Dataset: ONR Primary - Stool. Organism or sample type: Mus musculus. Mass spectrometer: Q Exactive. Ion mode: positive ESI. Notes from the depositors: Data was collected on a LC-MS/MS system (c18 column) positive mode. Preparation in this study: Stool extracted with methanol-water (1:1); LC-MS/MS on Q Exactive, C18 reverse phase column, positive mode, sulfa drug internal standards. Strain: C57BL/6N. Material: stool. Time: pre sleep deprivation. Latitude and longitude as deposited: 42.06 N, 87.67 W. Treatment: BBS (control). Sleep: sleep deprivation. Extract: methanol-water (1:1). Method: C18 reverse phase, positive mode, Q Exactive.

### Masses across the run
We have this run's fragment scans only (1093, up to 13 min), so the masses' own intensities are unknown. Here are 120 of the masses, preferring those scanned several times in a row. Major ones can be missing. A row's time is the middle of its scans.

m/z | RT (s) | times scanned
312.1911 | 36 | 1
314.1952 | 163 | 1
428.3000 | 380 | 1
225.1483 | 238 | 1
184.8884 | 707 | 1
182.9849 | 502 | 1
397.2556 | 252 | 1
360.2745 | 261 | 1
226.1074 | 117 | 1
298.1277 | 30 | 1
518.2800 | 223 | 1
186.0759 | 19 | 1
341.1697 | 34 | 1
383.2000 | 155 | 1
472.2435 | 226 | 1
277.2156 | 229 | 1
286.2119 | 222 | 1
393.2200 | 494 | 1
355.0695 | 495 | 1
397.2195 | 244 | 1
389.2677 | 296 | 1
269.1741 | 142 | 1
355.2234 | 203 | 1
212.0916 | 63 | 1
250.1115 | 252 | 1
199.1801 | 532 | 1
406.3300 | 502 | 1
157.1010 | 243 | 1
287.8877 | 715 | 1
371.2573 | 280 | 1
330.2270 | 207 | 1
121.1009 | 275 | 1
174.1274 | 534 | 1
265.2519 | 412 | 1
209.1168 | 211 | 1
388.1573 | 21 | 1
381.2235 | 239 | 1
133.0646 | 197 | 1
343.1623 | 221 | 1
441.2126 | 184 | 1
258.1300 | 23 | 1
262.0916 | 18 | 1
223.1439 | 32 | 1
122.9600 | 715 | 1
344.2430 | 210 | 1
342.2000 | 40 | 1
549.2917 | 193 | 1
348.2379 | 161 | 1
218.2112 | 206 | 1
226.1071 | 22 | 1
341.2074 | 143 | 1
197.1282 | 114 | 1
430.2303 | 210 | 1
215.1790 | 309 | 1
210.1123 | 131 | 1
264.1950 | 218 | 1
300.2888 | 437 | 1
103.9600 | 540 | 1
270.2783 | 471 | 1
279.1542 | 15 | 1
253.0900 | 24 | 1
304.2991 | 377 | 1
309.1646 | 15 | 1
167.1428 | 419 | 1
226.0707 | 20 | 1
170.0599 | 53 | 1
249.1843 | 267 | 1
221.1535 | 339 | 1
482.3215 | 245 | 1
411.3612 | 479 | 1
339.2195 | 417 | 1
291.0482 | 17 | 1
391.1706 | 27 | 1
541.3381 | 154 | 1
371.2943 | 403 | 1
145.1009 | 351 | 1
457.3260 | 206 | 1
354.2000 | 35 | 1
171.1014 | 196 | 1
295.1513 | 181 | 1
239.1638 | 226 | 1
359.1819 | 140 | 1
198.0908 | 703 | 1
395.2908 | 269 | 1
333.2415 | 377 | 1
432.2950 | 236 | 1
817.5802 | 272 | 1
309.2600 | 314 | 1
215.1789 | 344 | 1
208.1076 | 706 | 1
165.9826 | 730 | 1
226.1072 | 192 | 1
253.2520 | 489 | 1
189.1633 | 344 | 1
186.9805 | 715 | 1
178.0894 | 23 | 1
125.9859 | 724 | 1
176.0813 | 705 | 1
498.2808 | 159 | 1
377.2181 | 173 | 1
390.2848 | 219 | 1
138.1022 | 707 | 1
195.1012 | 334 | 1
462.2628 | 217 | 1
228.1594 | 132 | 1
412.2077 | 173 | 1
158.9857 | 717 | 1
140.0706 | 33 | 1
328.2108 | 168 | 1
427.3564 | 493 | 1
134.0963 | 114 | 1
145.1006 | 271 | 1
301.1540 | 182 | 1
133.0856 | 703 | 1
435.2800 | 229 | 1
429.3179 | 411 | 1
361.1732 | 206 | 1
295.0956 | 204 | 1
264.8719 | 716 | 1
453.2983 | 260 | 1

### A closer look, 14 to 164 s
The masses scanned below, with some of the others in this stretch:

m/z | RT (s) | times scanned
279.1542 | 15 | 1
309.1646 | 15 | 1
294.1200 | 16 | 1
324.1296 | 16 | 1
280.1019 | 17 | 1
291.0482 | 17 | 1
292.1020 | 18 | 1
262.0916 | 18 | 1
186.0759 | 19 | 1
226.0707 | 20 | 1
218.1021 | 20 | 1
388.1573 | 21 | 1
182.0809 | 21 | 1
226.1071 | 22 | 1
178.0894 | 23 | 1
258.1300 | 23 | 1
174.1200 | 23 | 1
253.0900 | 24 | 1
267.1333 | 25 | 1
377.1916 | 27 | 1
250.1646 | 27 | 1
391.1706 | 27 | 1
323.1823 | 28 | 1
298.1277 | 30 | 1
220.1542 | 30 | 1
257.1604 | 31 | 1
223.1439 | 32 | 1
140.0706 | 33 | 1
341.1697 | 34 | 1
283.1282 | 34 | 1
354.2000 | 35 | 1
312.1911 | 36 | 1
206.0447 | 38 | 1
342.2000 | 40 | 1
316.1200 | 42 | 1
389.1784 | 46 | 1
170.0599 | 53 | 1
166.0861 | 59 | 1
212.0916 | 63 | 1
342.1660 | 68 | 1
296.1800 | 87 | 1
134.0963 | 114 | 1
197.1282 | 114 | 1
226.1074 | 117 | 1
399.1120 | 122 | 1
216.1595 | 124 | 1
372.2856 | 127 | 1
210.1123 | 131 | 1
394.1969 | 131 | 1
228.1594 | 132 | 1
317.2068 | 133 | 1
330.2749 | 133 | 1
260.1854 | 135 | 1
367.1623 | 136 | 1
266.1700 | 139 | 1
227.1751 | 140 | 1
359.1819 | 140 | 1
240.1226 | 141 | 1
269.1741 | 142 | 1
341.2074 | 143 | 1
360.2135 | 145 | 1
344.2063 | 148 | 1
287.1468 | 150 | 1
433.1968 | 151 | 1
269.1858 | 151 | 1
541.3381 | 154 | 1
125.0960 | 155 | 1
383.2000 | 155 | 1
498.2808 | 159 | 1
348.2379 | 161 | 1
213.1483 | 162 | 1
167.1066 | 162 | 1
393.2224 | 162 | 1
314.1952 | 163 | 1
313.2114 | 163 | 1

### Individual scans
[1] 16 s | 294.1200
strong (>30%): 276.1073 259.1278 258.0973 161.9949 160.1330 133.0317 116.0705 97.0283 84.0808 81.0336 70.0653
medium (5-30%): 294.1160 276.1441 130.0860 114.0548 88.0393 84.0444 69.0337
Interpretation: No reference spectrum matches. Formula: undetermined. Low-mass fragments fit 160.1330 C8H18NO2+, 130.0860 C6H12NO2+, 116.0705 C5H10NO2+, 114.0548 C5H8NO2+, 97.0283 C5H5O2+, 88.0393 C3H6NO2+, 84.0808 C5H10N+, 84.0444 C4H6NO+, 81.0336 C5H5O+, 70.0653 C4H8N+, 69.0337 C4H5O+. Often a marker: 84.0808 (lysine or pipecolate immonium), 84.0444 (glutamate or glutamine fragment), 70.0653 (proline immonium); isomers are possible.

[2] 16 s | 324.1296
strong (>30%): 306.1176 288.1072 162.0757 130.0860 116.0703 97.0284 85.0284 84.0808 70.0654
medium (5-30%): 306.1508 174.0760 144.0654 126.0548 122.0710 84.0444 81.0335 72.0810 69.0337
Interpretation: The ion is C12H22NO9+. Confidence 1.00.
Peak assignments: 69.0337 C4H5O+ | 70.0654 C4H8N+ | 72.0810 C4H10N+ | 81.0335 C5H5O+ | 84.0444 C4H6NO+ | 84.0808 C5H10N+ | 85.0284 C4H5O2+ | 97.0284 C5H5O2+ | 116.0703 C5H10NO2+ | 126.0548 C6H8NO2+ | 130.0860 C6H12NO2+ | 144.0654 C6H10NO3+ | 162.0757 C6H12NO4+ | 174.0760 C7H12NO4+ | 288.1072 C12H18NO7+ (loss of 2 H2O) | 306.1176 C12H20NO8+ (loss of H2O)

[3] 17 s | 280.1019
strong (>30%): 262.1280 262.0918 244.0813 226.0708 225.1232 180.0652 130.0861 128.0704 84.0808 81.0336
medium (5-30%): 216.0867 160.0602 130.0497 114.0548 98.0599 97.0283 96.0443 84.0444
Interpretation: Likely formula C10H17NO8 ([M+H]+, ion C10H18NO8+). Confidence 0.95.
Peak assignments: 81.0336 C5H5O+ | 84.0444 C4H6NO+ | 84.0808 C5H10N+ | 96.0443 C5H6NO+ | 97.0283 C5H5O2+ | 98.0599 C5H8NO+ | 114.0548 C5H8NO2+ | 128.0704 C6H10NO2+ | 130.0497 C5H8NO3+ | 130.0861 C6H12NO2+ | 160.0602 C6H10NO4+ | 180.0652 C9H10NO3+ | 216.0867 C9H14NO5+ (loss of CH2O2 + H2O) | 226.0708 C10H12NO5+ (loss of 3 H2O) | 244.0813 C10H14NO6+ (loss of 2 H2O) | 262.0918 C10H16NO7+ (loss of H2O)

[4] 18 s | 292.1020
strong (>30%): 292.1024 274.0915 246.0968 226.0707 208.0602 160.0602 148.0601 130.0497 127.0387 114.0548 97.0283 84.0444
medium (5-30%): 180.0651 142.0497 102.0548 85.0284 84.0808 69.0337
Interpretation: The ion is C11H18NO8+. Confidence 1.00. Class: Carboxylic acids and derivatives.
Peak assignments: 69.0337 C4H5O+ | 84.0444 C4H6NO+ | 84.0808 C5H10N+ | 85.0284 C4H5O2+ | 97.0283 C5H5O2+ | 102.0548 C4H8NO2+ | 114.0548 C5H8NO2+ | 127.0387 C6H7O3+ | 130.0497 C5H8NO3+ | 142.0497 C6H8NO3+ | 148.0601 C5H10NO4+ | 160.0602 C6H10NO4+ | 180.0651 C9H10NO3+ | 208.0602 C10H10NO4+ | 226.0707 C10H12NO5+ | 246.0968 C10H16NO6+ (loss of CH2O2) | 274.0915 C11H16NO7+ (loss of H2O) | 292.1024 C11H18NO8+ (precursor)

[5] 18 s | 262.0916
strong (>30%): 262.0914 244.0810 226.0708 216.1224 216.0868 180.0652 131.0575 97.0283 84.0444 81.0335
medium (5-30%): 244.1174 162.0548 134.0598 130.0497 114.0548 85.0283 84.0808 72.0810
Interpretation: Appears at about the same time as scan 3, and the two masses fit one molecule, C10H17NO8, as [M+H]+ there and [M+H-H2O]+ here. That would make the ion C10H16NO7+.
Peak assignments: 72.0810 C4H10N+ | 81.0335 C5H5O+ | 84.0444 C4H6NO+ | 84.0808 C5H10N+ | 85.0283 C4H5O2+ | 97.0283 C5H5O2+ | 114.0548 C5H8NO2+ | 130.0497 C5H8NO3+ | 134.0598 C8H8NO+ | 162.0548 C9H8NO2+ | 180.0652 C9H10NO3+ | 216.0868 C9H14NO5+ (loss of CH2O2) | 226.0708 C10H12NO5+ (loss of 2 H2O) | 244.0810 C10H14NO6+ (loss of H2O) | 262.0914 C10H16NO7+ (precursor)

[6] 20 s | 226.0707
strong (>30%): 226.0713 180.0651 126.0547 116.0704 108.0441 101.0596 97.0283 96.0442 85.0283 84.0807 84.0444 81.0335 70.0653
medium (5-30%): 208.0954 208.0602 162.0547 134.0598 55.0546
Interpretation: The ion is C10H12NO5+. Confidence 1.00. Class: Carboxylic acids and derivatives.
Peak assignments: 55.0546 C4H7+ | 70.0653 C4H8N+ | 81.0335 C5H5O+ | 84.0444 C4H6NO+ | 85.0283 C4H5O2+ | 96.0442 C5H6NO+ | 97.0283 C5H5O2+ | 101.0596 C5H9O2+ | 108.0441 C6H6NO+ | 126.0547 C6H8NO2+ | 134.0598 C8H8NO+ (loss of C2H4O4) | 162.0547 C9H8NO2+ (loss of CH2O2 + H2O) | 180.0651 C9H10NO3+ (loss of CH2O2) | 208.0602 C10H10NO4+ (loss of H2O) | 226.0713 C10H12NO5+ (precursor)

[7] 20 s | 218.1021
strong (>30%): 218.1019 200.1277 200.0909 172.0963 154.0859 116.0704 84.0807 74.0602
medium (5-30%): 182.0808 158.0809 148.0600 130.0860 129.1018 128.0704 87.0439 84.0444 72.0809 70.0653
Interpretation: Likely formula C9H15NO5 ([M+H]+, ion C9H16NO5+). Confidence 0.94.
Peak assignments: 70.0653 C4H8N+ | 72.0809 C4H10N+ | 74.0602 C3H8NO+ | 84.0444 C4H6NO+ | 84.0807 C5H10N+ | 87.0439 C4H7O2+ | 116.0704 C5H10NO2+ | 128.0704 C6H10NO2+ (loss of C3H6O3) | 130.0860 C6H12NO2+ (loss of C3H4O3) | 148.0600 C5H10NO4+ (loss of C4H6O) | 154.0859 C8H12NO2+ (loss of CH2O2 + H2O) | 158.0809 C7H12NO3+ (loss of C2H4O2) | 172.0963 C8H14NO3+ (loss of CH2O2) | 182.0808 C9H12NO3+ (loss of 2 H2O) | 200.0909 C9H14NO4+ (loss of H2O) | 218.1019 C9H16NO5+ (precursor)

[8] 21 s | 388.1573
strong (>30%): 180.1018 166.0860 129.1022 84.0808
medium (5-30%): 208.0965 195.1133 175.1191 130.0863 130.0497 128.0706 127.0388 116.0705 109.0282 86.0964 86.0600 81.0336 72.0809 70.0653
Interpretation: Likely formula C17H25NO9 ([M+H]+, ion C17H26NO9+). Confidence 0.82.
Peak assignments: 70.0653 C4H8N+ | 72.0809 C4H10N+ | 81.0336 C5H5O+ | 84.0808 C5H10N+ | 86.0600 C4H8NO+ | 86.0964 C5H12N+ | 109.0282 C6H5O2+ | 116.0705 C5H10NO2+ | 127.0388 C6H7O3+ | 128.0706 C6H10NO2+ | 130.0497 C5H8NO3+ | 130.0863 C6H12NO2+ | 166.0860 C9H12NO2+ | 180.1018 C10H14NO2+ | 208.0965 C11H14NO3+

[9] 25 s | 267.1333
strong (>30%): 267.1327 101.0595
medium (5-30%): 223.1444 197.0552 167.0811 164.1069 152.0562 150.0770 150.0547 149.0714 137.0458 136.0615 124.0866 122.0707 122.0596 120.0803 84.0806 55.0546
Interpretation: The ion is C13H19N2O4+. This ion alone may not settle the call. Confidence 0.98.
Peak assignments: 55.0546 C4H7+ | 84.0806 C5H10N+ | 101.0595 C5H9O2+ | 120.0803 C8H10N+ | 122.0596 C7H8NO+ | 149.0714 C8H9N2O+ | 150.0547 C8H8NO2+ | 164.1069 C10H14NO+ | 167.0811 C8H11N2O2+ | 197.0552 C8H9N2O4+ (loss of C5H10) | 223.1444 C12H19N2O2+ (loss of CO2) | 267.1327 C13H19N2O4+ (precursor)

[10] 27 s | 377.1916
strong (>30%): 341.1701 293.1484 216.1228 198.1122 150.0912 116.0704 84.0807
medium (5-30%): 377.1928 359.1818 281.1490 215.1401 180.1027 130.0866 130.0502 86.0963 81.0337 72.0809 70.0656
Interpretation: Likely formula C16H28N2O8 ([M+H]+, ion C16H29N2O8+). Confidence 0.88. Class: Carboxylic acids and derivatives.
Peak assignments: 70.0656 C4H8N+ | 72.0809 C4H10N+ | 81.0337 C5H5O+ | 84.0807 C5H10N+ | 86.0963 C5H12N+ | 116.0704 C5H10NO2+ | 130.0502 C5H8NO3+ | 130.0866 C6H12NO2+ | 150.0912 C9H12NO+ | 198.1122 C10H16NO3+ | 216.1228 C10H18NO4+ | 281.1490 C14H21N2O4+ | 293.1484 C15H21N2O4+ | 341.1701 C16H25N2O6+ (loss of 2 H2O) | 359.1818 C16H27N2O7+ (loss of H2O) | 377.1928 C16H29N2O8+ (precursor)
Possible structures for C16H28N2O8 [M+H]+ (probability): CC(C)C(NCC(=O)C(O)C(O)C(O)CO)C(=O)N1CCCC1C(=O)O (in silico) (0.09) | CC(C)C(NCC1(O)OC(CO)C(O)C1O)C(=O)N1CCCC1C(=O)O (in silico) (0.05) | other (0.86)

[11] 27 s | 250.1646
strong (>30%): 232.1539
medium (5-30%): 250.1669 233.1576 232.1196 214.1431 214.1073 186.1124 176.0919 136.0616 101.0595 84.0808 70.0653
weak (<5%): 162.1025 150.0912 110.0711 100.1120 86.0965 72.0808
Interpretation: Likely formula C11H23NO5 ([M+H]+, ion C11H24NO5+). Confidence 0.96. Class: Organooxygen compounds.
Peak assignments: 70.0653 C4H8N+ | 84.0808 C5H10N+ | 100.1120 C6H14N+ | 101.0595 C5H9O2+ | 150.0912 C9H12NO+ | 176.0919 C7H14NO4+ (loss of C4H10O) | 186.1124 C9H16NO3+ | 214.1431 C11H20NO3+ (loss of 2 H2O) | 232.1539 C11H22NO4+ (loss of H2O) | 250.1669 C11H24NO5+ (precursor)
Possible structures for C11H23NO5 [M+H]+ (probability): 3-[butyl(methyl)amino]-6-(hydroxymethyl)oxane-2,4,5-triol, CCCCN(C)C1C(O)OC(CO)C(O)C1O (0.24) | 3,4,5,6-tetrahydroxy-2-(pentylamino)hexanal, CCCCCNC(C=O)C(O)C(O)C(O)CO (0.11) | CCC(C)N(C)C1C(O)OC(CO)C(O)C1O (0.04) | other (0.61)

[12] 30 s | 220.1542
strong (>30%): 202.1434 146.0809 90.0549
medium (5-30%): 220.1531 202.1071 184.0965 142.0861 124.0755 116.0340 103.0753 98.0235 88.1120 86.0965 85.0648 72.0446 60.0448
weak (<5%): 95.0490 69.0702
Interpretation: Likely formula C10H21NO4 ([M+H]+, ion C10H22NO4+). Confidence 0.97.
Peak assignments: 60.0448 C2H6NO+ | 72.0446 C3H6NO+ | 85.0648 C5H9O+ | 86.0965 C5H12N+ | 88.1120 C5H14N+ | 90.0549 C3H8NO2+ | 98.0235 C4H4NO2+ | 103.0753 C5H11O2+ | 116.0340 C4H6NO3+ | 124.0755 C7H10NO+ | 142.0861 C7H12NO2+ | 146.0809 C6H12NO3+ (loss of C4H10O) | 202.1434 C10H20NO3+ (loss of H2O) | 220.1531 C10H22NO4+ (precursor)

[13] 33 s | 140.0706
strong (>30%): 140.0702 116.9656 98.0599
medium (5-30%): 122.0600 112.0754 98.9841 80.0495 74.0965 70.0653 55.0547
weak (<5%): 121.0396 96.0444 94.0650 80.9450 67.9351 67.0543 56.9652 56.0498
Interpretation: The ion is C7H10NO2+. Confidence 0.92.
Peak assignments: 55.0547 C4H7+ (loss of C3H3NO2) | 70.0653 C4H8N+ (loss of C3H2O2) | 80.0495 C5H6N+ (loss of C2H4O2) | 98.0599 C5H8NO+ (loss of C2H2O) | 112.0754 C6H10NO+ (loss of CO) | 122.0600 C7H8NO+ (loss of H2O) | 140.0702 C7H10NO2+ (precursor)

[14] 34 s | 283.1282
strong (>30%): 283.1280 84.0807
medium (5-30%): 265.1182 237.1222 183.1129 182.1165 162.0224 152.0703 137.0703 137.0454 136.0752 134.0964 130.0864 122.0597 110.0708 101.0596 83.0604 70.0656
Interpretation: Likely formula C13H18N2O5 ([M+H]+, ion C13H19N2O5+). Confidence 0.71.
Peak assignments: 70.0656 C4H8N+ | 83.0604 C4H7N2+ | 84.0807 C5H10N+ | 101.0596 C5H9O2+ | 122.0597 C7H8NO+ | 130.0864 C6H12NO2+ | 134.0964 C9H12N+ | 136.0752 C8H10NO+ | 137.0703 C7H9N2O+ | 152.0703 C8H10NO2+ | 182.1165 C10H16NO2+ | 183.1129 C9H15N2O2+ | 237.1222 C12H17N2O3+ (loss of CH2O2) | 265.1182 C13H17N2O4+ (loss of H2O) | 283.1280 C13H19N2O5+ (precursor)

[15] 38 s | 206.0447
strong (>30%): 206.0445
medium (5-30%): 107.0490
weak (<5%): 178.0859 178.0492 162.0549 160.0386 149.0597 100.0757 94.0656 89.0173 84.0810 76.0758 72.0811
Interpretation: The ion is C10H8NO4+. Confidence 0.97.
Peak assignments: 107.0490 C7H7O+ (loss of C3HNO3) | 160.0386 C9H6NO2+ (loss of CH2O2) | 162.0549 C9H8NO2+ (loss of CO2) | 178.0492 C9H8NO3+ (loss of CO) | 206.0445 C10H8NO4+ (precursor)

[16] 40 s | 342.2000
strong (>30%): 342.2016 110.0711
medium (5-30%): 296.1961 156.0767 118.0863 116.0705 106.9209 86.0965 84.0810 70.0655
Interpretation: Formula only (level 4): C16H27N3O5, [M+H]+.
Peak assignments: 70.0655 C4H8N+ | 84.0810 C5H10N+ | 86.0965 C5H12N+ | 110.0711 C5H8N3+ | 116.0705 C5H10NO2+ | 118.0863 C5H12NO2+ | 156.0767 C6H10N3O2+ | 296.1961 C15H26N3O3+ (loss of CH2O2) | 342.2016 C16H28N3O5+ (precursor)

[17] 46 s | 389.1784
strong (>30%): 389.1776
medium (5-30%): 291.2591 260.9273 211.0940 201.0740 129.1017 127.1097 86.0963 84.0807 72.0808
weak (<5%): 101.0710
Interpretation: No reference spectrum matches. Formula candidates: C20H26FN4OS+ 0.78. If right, neutral C20H25FN4OS, [M+H]+. If C20H26FN4OS+: fragments: 211.0940 C12H16FS+, 201.0740 C10H14FOS+, 129.1017 C6H13N2O+, 101.0710 C4H9N2O+, 86.0963 C5H12N+, 84.0807 C5H10N+, 72.0808 C4H10N+.

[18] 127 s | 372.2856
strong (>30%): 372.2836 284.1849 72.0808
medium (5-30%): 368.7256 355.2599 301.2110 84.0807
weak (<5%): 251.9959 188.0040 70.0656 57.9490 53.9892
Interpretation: Ion C19H38N3O4+; neutral C19H37N3O4, RDBE 3; structure open.
Peak assignments: 70.0656 C4H8N+ | 72.0808 C4H10N+ | 84.0807 C5H10N+ | 284.1849 C15H26NO4+ (loss of C4H12N2) | 301.2110 C15H29N2O4+ (loss of C4H9N) | 355.2599 C19H35N2O4+ (loss of NH3) | 372.2836 C19H38N3O4+ (precursor)

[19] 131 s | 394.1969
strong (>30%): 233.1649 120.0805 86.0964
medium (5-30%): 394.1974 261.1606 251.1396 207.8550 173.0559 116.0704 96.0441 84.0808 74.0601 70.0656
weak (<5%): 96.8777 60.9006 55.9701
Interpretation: Likely formula C19H27N3O6 ([M+H]+, ion C19H28N3O6+). Confidence 0.98.
Peak assignments: 70.0656 C4H8N+ | 74.0601 C3H8NO+ | 84.0808 C5H10N+ | 86.0964 C5H12N+ | 96.0441 C5H6NO+ | 116.0704 C5H10NO2+ | 120.0805 C8H10N+ | 173.0559 C6H9N2O4+ | 233.1649 C14H21N2O+ | 251.1396 C13H19N2O3+ | 394.1974 C19H28N3O6+ (precursor)
Possible structures for C19H27N3O6 [M+H]+ (probability): Ile-Phe-Asp, CCC(C)C(N)C(=O)NC(Cc1ccccc1)C(=O)NC(CC(=O)O)C(=O)O (0.51) | Leu-Phe-Asp, CC(C)CC(N)C(=O)NC(Cc1ccccc1)C(=O)NC(CC(=O)O)C(=O)O (0.09) | other (0.40)

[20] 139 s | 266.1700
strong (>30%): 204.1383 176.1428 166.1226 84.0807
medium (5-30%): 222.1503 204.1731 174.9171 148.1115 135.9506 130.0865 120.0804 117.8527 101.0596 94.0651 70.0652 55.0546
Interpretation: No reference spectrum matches. Formula: undetermined. Low-mass fragments fit 130.0865 C6H12NO2+, 120.0804 C8H10N+, 101.0596 C5H9O2+, 94.0651 C6H8N+, 84.0807 C5H10N+, 70.0652 C4H8N+, 55.0546 C4H7+. Often a marker: 84.0807 (lysine or pipecolate immonium); isomers are possible.

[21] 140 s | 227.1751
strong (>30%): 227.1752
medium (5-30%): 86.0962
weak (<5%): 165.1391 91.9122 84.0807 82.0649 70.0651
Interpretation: The ion is C12H23N2O2+. Confidence 1.00. Class: Carboxylic acids and derivatives.
Peak assignments: 70.0651 C4H8N+ | 82.0649 C5H8N+ | 84.0807 C5H10N+ | 86.0962 C5H12N+ | 165.1391 C10H17N2+ (loss of C2H6O2) | 227.1752 C12H23N2O2+ (precursor)
Possible structures (probability): Leucylleucine, CC(C)CC(N)C(=O)NC(CC(C)C)C(=O)O as [M+H-H2O]+ (0.13) | Cyclo(L-leucyl-leucyl), CC(C)CC1NC(=O)C(CC(C)C)NC1=O as [M+H]+ (0.13) | other (0.74)

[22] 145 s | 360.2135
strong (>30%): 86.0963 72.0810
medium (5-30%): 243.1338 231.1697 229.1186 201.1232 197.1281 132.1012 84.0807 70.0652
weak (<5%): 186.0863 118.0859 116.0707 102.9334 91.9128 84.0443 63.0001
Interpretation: Likely formula C16H29N3O6 ([M+H]+, ion C16H30N3O6+). Confidence 0.96. Class: Carboxylic acids and derivatives.
Peak assignments: 70.0652 C4H8N+ | 72.0810 C4H10N+ | 84.0443 C4H6NO+ | 84.0807 C5H10N+ | 86.0963 C5H12N+ | 116.0707 C5H10NO2+ | 118.0859 C5H12NO2+ | 132.1012 C6H14NO2+ | 197.1281 C10H17N2O2+ | 201.1232 C9H17N2O3+ | 229.1186 C10H17N2O4+ | 231.1697 C11H23N2O3+ | 243.1338 C11H19N2O4+

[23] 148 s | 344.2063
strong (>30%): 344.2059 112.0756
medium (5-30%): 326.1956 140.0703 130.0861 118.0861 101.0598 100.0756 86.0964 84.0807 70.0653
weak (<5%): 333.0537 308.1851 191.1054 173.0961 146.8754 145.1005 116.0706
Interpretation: Ion C17H30NO6+; neutral C17H29NO6, RDBE 4; structure open.
Peak assignments: 70.0653 C4H8N+ | 84.0807 C5H10N+ | 86.0964 C5H12N+ | 100.0756 C5H10NO+ | 101.0598 C5H9O2+ | 112.0756 C6H10NO+ | 116.0706 C5H10NO2+ | 118.0861 C5H12NO2+ | 130.0861 C6H12NO2+ | 140.0703 C7H10NO2+ | 145.1005 C11H13+ | 173.0961 C12H13O+ | 308.1851 C17H26NO4+ (loss of 2 H2O) | 326.1956 C17H28NO5+ (loss of H2O) | 344.2059 C17H30NO6+ (precursor)

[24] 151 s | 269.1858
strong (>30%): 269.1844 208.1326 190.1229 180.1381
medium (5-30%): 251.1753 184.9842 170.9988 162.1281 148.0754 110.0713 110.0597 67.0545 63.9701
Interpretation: Best ion formula, uncertain: C14H25N2O3+. Confidence 0.65.
Peak assignments: 67.0545 C5H7+ | 110.0597 C6H8NO+ | 162.1281 C11H16N+ | 180.1381 C11H18NO+ (loss of C3H7NO2) | 190.1229 C12H16NO+ | 208.1326 C12H18NO2+ (loss of C2H7NO) | 251.1753 C14H23N2O2+ (loss of H2O) | 269.1844 C14H25N2O3+ (precursor)

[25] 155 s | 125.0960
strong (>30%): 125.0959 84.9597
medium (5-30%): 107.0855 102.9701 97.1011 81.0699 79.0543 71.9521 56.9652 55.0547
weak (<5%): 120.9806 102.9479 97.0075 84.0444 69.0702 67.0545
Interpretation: Likely formula C8H12O ([M+H]+, ion C8H13O+).

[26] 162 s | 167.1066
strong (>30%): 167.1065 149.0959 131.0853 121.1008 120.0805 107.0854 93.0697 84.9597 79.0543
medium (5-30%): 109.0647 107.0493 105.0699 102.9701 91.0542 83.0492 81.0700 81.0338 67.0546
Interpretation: Level 4: C10H14O2 | [M+H]+.
Peak assignments: 67.0546 C5H7+ | 79.0543 C6H7+ (loss of C4H8O2) | 81.0338 C5H5O+ (loss of C5H10O) | 81.0700 C6H9+ (loss of C4H6O2) | 83.0492 C5H7O+ (loss of C5H8O) | 91.0542 C7H7+ (loss of C3H8O2) | 93.0697 C7H9+ (loss of C3H6O2) | 105.0699 C8H9+ (loss of C2H6O2) | 107.0493 C7H7O+ (loss of C3H8O) | 107.0854 C8H11+ (loss of C2H4O2) | 109.0647 C7H9O+ (loss of C3H6O) | 121.1008 C9H13+ (loss of CH2O2) | 131.0853 C10H11+ (loss of 2 H2O) | 149.0959 C10H13O+ (loss of H2O) | 167.1065 C10H15O2+ (precursor)

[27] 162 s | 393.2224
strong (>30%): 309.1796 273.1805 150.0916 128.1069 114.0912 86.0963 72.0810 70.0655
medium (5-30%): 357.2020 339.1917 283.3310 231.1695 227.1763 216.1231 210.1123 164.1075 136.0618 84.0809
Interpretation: Likely formula C17H32N2O8 ([M+H]+, ion C17H33N2O8+). Confidence 0.88. Class: Carboxylic acids and derivatives.
Peak assignments: 70.0655 C4H8N+ | 72.0810 C4H10N+ | 84.0809 C5H10N+ | 86.0963 C5H12N+ | 114.0912 C6H12NO+ | 128.1069 C7H14NO+ | 150.0916 C9H12NO+ | 164.1075 C10H14NO+ | 210.1123 C11H16NO3+ | 216.1231 C10H18NO4+ | 231.1695 C11H23N2O3+ | 273.1805 C13H25N2O4+ | 309.1796 C16H25N2O4+ | 339.1917 C17H27N2O5+ (loss of 3 H2O) | 357.2020 C17H29N2O6+ (loss of 2 H2O)

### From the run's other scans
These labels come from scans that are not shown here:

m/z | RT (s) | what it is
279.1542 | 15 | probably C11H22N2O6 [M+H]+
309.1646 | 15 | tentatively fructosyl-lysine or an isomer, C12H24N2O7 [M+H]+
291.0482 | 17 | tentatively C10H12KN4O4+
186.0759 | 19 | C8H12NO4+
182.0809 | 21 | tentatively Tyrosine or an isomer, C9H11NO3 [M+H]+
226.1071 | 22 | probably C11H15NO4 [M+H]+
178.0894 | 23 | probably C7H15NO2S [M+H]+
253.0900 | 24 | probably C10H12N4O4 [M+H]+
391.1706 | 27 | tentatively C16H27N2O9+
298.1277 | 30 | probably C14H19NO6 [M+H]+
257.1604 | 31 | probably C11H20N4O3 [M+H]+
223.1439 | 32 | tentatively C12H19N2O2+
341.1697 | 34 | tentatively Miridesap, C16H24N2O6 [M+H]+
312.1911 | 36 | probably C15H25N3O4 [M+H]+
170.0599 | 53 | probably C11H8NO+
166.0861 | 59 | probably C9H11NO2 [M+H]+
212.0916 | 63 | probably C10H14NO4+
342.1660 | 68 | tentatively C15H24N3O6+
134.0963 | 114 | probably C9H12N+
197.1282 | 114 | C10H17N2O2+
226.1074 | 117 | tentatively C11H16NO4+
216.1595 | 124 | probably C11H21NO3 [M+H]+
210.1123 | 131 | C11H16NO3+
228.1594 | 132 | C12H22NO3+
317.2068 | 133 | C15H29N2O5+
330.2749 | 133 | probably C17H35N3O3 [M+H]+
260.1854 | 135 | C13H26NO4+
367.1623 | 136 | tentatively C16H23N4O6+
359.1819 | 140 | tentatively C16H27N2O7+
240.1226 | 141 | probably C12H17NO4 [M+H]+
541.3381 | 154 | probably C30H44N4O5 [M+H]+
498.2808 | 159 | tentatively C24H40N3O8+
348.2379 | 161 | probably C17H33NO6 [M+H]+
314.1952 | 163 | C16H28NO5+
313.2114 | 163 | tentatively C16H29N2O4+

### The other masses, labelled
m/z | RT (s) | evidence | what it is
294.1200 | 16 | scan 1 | no label
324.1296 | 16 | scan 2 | C12H22NO9+
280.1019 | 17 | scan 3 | probably C10H17NO8 [M+H]+
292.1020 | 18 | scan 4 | C11H18NO8+
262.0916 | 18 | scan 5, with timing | probably [M+H-H2O]+ of the molecule that gives 280.1019 (C10H17NO8)
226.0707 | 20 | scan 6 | C10H12NO5+
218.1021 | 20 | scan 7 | probably C9H15NO5 [M+H]+
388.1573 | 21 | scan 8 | probably C17H25NO9 [M+H]+
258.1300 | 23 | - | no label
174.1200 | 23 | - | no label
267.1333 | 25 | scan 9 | probably C13H19N2O4+
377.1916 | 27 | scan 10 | probably C16H28N2O8 [M+H]+
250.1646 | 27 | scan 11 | probably C11H23NO5 [M+H]+
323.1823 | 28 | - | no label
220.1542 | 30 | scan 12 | probably C10H21NO4 [M+H]+
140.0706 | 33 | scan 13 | C7H10NO2+
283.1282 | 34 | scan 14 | probably C13H18N2O5 [M+H]+
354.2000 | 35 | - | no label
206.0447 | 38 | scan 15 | C10H8NO4+
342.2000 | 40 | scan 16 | probably C16H27N3O5 [M+H]+
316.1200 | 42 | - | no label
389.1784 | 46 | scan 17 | no label
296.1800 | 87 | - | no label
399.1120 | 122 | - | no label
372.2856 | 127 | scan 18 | C19H38N3O4+
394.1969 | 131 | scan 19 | probably C19H27N3O6 [M+H]+
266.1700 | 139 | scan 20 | no label
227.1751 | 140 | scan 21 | C12H23N2O2+
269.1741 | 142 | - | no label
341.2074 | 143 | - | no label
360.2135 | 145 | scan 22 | probably C16H29N3O6 [M+H]+
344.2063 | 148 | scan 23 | C17H30NO6+
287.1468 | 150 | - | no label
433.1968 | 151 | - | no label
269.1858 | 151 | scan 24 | tentatively C14H25N2O3+
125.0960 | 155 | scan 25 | probably C8H12O [M+H]+
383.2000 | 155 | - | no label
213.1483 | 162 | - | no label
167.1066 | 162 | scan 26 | probably C10H14O2 [M+H]+
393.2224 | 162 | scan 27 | probably C17H32N2O8 [M+H]+

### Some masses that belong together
- At 17 s, 2 masses probably come from one molecule, C10H17NO8: 280.1019 [M+H]+ and 262.0916 [M+H-H2O]+.